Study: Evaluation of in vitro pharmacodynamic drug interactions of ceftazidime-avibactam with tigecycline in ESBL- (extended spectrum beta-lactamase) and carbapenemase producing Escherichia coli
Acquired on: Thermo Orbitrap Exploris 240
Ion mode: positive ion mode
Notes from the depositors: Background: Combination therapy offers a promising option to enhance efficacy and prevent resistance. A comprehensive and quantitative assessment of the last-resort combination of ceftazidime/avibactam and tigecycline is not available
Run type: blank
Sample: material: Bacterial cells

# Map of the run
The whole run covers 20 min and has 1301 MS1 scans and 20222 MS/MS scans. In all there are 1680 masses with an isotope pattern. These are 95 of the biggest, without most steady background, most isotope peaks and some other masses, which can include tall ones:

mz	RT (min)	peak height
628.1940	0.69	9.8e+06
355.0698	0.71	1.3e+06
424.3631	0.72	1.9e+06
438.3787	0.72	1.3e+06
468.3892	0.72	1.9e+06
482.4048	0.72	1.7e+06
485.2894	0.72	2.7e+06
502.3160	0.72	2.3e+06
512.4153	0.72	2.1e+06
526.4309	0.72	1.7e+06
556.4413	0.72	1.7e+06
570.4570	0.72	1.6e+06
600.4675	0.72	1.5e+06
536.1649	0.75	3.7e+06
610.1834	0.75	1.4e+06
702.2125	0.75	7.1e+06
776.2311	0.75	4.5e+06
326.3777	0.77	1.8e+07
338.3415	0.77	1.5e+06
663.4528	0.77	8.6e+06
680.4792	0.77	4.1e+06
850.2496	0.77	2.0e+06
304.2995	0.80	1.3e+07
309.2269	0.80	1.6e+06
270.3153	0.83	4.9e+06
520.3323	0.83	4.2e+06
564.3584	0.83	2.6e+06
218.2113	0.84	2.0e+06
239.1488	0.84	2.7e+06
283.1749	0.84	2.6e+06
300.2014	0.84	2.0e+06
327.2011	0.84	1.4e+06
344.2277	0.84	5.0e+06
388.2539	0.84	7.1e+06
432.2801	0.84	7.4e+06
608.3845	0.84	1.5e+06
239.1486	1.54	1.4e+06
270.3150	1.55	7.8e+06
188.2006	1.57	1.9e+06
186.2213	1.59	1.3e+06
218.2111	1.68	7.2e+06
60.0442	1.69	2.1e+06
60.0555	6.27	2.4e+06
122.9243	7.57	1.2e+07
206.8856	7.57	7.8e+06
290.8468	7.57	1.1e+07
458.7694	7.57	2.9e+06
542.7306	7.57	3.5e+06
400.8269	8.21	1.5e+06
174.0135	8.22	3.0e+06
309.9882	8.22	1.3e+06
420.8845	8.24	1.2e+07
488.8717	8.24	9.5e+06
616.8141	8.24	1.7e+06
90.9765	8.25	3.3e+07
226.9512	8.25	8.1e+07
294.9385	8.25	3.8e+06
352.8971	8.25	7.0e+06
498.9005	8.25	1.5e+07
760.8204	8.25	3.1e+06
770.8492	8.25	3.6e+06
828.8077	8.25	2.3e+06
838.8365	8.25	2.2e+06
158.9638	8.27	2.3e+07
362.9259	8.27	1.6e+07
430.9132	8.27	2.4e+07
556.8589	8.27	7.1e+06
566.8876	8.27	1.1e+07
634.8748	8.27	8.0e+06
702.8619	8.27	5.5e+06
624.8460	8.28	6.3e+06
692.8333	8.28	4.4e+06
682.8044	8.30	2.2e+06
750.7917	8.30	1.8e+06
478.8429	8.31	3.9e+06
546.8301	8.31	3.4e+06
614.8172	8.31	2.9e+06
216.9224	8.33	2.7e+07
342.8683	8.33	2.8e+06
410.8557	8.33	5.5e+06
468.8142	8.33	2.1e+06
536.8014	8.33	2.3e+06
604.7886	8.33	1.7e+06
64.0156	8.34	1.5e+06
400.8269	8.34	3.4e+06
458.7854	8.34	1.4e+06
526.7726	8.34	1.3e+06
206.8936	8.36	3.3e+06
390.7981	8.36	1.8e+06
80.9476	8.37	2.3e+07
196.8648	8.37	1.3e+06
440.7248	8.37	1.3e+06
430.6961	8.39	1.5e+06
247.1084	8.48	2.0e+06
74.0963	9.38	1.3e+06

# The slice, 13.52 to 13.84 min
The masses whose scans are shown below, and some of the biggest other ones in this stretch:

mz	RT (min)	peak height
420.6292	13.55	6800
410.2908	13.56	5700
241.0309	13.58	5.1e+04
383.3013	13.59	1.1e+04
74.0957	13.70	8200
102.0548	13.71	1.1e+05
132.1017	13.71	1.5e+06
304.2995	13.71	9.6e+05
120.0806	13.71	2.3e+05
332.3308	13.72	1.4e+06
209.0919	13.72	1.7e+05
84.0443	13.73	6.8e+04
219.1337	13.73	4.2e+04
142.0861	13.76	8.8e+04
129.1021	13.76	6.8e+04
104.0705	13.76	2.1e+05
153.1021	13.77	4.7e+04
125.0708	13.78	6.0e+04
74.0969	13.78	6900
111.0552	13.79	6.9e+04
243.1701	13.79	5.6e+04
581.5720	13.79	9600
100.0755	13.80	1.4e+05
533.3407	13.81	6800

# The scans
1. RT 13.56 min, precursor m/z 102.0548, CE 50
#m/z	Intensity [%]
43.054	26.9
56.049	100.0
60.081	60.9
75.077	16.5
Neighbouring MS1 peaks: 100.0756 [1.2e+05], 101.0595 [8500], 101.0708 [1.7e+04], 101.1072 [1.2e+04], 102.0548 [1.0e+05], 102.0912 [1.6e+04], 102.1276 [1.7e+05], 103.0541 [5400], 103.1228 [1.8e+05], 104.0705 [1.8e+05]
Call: Peaks explained: 56.049 C3H6N+, 43.054 C3H7+. Ion formula C4H8NO2+; adduct and structure open. May be an in-source fragment.

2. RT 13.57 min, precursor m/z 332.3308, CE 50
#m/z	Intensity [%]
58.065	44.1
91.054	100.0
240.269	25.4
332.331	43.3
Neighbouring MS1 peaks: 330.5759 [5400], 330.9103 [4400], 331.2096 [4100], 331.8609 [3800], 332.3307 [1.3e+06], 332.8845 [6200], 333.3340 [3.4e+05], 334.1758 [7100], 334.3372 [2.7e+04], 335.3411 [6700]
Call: Fragment formulas: 91.054 C7H7+, 58.065 C3H8N+. Ion formula C23H42N+; adduct and structure open. Class: Benzene and substituted derivatives.

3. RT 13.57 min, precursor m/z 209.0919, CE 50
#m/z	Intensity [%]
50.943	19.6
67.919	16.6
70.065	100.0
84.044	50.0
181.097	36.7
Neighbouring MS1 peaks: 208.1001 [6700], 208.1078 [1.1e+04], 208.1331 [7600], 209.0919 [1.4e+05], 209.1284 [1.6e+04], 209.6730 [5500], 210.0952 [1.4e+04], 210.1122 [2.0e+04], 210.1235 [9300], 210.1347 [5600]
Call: Fragment formulas: 181.097 C9H13N2O2+, 84.044 C4H6NO+, 70.065 C4H8N+. Ion formula C10H13N2O3+; adduct and structure open.

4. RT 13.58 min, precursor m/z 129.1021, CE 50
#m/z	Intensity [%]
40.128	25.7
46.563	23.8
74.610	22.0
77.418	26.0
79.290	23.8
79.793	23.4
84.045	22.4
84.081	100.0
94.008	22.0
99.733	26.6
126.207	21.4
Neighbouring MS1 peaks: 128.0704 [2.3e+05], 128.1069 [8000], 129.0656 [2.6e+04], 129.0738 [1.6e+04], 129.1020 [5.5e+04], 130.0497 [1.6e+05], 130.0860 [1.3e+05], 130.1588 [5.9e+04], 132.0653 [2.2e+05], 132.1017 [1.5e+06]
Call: Losses from the precursor: CH3NO to 84.081, C2H7N to 84.045. Ion C6H13N2O+, likely [M+H]+ of C6H12N2O; structure open. Much of the strong signal is not assigned to this ion.

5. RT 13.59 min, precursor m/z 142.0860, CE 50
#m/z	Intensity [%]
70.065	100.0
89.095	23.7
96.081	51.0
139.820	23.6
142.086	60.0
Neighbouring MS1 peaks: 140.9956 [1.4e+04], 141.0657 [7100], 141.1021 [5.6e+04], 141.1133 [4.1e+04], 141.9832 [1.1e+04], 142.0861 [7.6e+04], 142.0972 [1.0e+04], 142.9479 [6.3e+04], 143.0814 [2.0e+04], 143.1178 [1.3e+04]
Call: Fragment formulas: 96.081 C6H10N+, 70.065 C4H8N+. Ion formula C7H12NO2+; adduct and structure open.

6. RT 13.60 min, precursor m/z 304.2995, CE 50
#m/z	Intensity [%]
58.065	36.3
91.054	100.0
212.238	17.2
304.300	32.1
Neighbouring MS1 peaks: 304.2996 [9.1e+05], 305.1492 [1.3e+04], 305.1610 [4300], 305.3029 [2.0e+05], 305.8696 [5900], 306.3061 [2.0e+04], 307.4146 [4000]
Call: Peaks explained: 91.054 C7H7+, 58.065 C3H8N+. Ion formula C21H38N+; adduct and structure open. Class: Benzene and substituted derivatives.

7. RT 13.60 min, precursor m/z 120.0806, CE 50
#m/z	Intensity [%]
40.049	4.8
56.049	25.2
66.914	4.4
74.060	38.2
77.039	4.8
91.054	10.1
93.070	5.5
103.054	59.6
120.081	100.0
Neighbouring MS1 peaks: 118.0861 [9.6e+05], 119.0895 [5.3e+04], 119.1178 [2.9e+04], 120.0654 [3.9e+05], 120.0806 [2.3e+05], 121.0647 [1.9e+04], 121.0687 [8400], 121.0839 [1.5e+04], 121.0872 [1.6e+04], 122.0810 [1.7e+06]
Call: Assigned product ions: 103.054 C8H7+, 93.070 C7H9+, 91.054 C7H7+, 77.039 C6H5+, 56.049 C3H6N+. Ion formula C8H10N+; adduct and structure open. May be an in-source fragment.

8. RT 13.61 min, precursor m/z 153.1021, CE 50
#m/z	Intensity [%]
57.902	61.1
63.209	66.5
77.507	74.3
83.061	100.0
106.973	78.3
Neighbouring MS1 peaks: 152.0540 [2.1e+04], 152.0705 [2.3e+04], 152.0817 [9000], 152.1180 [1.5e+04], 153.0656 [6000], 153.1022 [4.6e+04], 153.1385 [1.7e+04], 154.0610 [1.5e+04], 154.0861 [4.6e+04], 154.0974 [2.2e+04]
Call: Best ion formula, uncertain: C8H13N2O+. Much of the strong signal is not assigned to this ion.

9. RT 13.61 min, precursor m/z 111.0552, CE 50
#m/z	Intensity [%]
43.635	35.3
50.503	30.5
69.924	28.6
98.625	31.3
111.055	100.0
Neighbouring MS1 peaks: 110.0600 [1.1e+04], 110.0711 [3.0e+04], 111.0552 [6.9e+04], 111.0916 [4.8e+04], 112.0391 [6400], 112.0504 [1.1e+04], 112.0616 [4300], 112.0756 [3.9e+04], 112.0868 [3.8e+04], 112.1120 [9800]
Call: Ion formula C5H7N2O+; adduct and structure open. A better scan would help confirm this.

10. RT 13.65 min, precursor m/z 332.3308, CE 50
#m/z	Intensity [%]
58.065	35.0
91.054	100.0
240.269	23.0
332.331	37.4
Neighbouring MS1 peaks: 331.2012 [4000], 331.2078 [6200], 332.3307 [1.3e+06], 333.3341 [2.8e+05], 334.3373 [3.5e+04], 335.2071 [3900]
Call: Fragment formulas: 240.269 C16H34N+, 91.054 C7H7+, 58.065 C3H8N+. Ion formula C23H42N+; adduct and structure open. Class: Benzene and substituted derivatives.

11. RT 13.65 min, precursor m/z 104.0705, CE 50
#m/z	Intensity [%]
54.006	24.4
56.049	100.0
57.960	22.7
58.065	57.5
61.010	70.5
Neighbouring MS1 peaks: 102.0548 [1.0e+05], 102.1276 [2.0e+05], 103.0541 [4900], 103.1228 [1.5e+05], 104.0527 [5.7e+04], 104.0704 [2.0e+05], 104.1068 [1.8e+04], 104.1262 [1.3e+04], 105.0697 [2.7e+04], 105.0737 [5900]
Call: Fragments: 58.065 C3H8N+, 56.049 C3H6N+. Ion formula C4H10NO2+; adduct and structure open.
Ranked candidates for C4H9NO2 [M+H]+:
  3-amino-1-hydroxybutan-2-one, CC(N)C(=O)CO (0.09)
  2-aminobutyric acid, CCC(N)C(=O)O (0.07)
  something else (0.84)

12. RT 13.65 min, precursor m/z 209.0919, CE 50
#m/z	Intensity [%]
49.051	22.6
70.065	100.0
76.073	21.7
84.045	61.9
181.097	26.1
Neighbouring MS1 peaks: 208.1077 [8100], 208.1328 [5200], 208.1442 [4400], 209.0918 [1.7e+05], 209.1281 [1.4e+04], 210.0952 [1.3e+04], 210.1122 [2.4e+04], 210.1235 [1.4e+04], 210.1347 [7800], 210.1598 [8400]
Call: Fragments: 181.097 C9H13N2O2+, 84.045 C4H6NO+, 70.065 C4H8N+. Ion formula C10H13N2O3+; adduct and structure open. Class: Carboxylic acids and derivatives.

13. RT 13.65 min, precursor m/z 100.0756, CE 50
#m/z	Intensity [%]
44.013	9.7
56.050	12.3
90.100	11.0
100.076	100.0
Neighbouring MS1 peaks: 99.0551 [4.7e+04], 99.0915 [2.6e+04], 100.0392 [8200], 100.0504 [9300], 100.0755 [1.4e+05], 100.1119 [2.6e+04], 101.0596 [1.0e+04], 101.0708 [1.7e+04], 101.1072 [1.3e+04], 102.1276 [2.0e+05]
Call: Peaks explained: 56.050 C3H6N+, 44.013 CH2NO+. Ion formula C5H10NO+; adduct and structure open.

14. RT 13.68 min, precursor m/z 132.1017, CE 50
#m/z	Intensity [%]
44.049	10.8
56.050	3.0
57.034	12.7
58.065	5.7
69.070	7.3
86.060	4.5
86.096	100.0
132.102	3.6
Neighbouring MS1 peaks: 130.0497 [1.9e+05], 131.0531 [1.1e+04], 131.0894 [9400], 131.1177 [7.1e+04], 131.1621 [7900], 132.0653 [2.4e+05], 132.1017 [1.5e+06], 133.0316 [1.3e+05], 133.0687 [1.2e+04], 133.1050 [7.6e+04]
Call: Losses from the precursor: CH2O2 to 86.096. Assigned ions: 86.096 C5H12N+, 57.034 C3H5O+. Likely Leucine, CC(C)CC(N)C(=O)O or a close isomer (C6H13NO2, [M+H]+). Class: Carboxylic acids and derivatives.

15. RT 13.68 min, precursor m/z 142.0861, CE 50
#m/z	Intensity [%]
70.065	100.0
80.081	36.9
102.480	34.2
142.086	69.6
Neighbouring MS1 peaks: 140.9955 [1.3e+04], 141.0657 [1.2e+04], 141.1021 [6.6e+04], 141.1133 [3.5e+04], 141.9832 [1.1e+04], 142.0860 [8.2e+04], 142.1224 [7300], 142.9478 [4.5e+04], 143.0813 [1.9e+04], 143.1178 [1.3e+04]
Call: Ion formula C7H12NO2+; adduct and structure open. A better scan would help confirm this.

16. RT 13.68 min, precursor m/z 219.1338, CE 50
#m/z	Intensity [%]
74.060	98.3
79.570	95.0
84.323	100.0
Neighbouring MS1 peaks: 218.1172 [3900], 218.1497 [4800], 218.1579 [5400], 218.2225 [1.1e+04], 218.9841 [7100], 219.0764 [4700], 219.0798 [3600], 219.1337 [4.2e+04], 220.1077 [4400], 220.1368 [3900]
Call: Ion formula C9H19N2O4+; adduct and structure open. A better scan would help confirm this. Much of the strong signal is not assigned to this ion.

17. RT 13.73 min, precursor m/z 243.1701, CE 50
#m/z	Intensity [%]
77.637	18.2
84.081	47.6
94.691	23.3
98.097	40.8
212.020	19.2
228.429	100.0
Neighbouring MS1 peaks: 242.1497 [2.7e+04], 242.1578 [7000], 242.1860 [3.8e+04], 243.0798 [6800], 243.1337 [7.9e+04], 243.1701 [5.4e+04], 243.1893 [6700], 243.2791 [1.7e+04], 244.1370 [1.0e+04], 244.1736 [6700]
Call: Fragments: 98.097 C6H12N+, 84.081 C5H10N+. Ion formula C12H23N2O3+; adduct and structure open. Much of the strong signal is not assigned to this ion. The spectrum may be mixed.

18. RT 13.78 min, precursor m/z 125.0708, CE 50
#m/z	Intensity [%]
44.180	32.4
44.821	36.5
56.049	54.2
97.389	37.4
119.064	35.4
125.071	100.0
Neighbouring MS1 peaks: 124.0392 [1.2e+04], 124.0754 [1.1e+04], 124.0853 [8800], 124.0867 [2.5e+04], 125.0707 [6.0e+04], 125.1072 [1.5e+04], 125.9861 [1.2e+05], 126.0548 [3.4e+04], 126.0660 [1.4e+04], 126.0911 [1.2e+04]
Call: Best ion formula, uncertain: C6H9N2O+. A better scan would help confirm this.

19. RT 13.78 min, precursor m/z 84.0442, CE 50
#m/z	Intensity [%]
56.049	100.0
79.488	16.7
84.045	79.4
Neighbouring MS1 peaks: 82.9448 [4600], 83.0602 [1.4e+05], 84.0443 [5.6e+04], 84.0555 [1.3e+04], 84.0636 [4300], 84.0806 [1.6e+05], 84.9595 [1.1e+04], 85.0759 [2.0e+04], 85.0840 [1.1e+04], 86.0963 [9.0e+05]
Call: Losses from the precursor: CO to 56.049. Ion formula C4H6NO+; adduct and structure open. A better scan would help confirm this. The spectrum may be mixed.

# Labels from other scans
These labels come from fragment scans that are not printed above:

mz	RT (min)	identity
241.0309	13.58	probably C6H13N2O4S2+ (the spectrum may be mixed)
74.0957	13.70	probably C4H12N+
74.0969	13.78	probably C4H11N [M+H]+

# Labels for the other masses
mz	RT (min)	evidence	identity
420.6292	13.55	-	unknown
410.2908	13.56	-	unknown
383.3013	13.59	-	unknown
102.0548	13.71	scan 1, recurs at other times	C4H8NO2+ (perhaps background, or a peak's tail)
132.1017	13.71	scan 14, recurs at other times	likely Leucine or an isomer, C6H13NO2 [M+H]+ (perhaps background, or a peak's tail)
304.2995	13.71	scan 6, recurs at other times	C21H38N+ (perhaps background, or a peak's tail)
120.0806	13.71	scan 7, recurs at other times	C8H10N+ (perhaps background, or a peak's tail)
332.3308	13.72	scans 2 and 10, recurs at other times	C23H42N+ (perhaps background, or a peak's tail)
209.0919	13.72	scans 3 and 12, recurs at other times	C10H13N2O3+ (perhaps background, or a peak's tail)
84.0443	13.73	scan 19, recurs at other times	probably C4H6NO+ (the spectrum may be mixed) (perhaps background, or a peak's tail)
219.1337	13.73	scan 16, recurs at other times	probably C9H19N2O4+ (the spectrum may be mixed) (perhaps background, or a peak's tail)
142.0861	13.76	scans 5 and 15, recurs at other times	C7H12NO2+ (perhaps background, or a peak's tail)
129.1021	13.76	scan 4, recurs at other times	probably C6H12N2O [M+H]+ (the spectrum may be mixed) (perhaps background, or a peak's tail)
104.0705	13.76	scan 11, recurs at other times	C4H10NO2+ (perhaps background, or a peak's tail)
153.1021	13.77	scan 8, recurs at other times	tentatively C8H13N2O+ (the spectrum may be mixed) (perhaps background, or a peak's tail)
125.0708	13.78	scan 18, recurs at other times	tentatively C6H9N2O+ (perhaps background, or a peak's tail)
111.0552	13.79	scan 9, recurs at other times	probably C5H7N2O+ (perhaps background, or a peak's tail)
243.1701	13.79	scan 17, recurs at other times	probably C12H23N2O3+ (the spectrum may be mixed) (perhaps background, or a peak's tail)
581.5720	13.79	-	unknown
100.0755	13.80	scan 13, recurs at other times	C5H10NO+ (perhaps background, or a peak's tail)
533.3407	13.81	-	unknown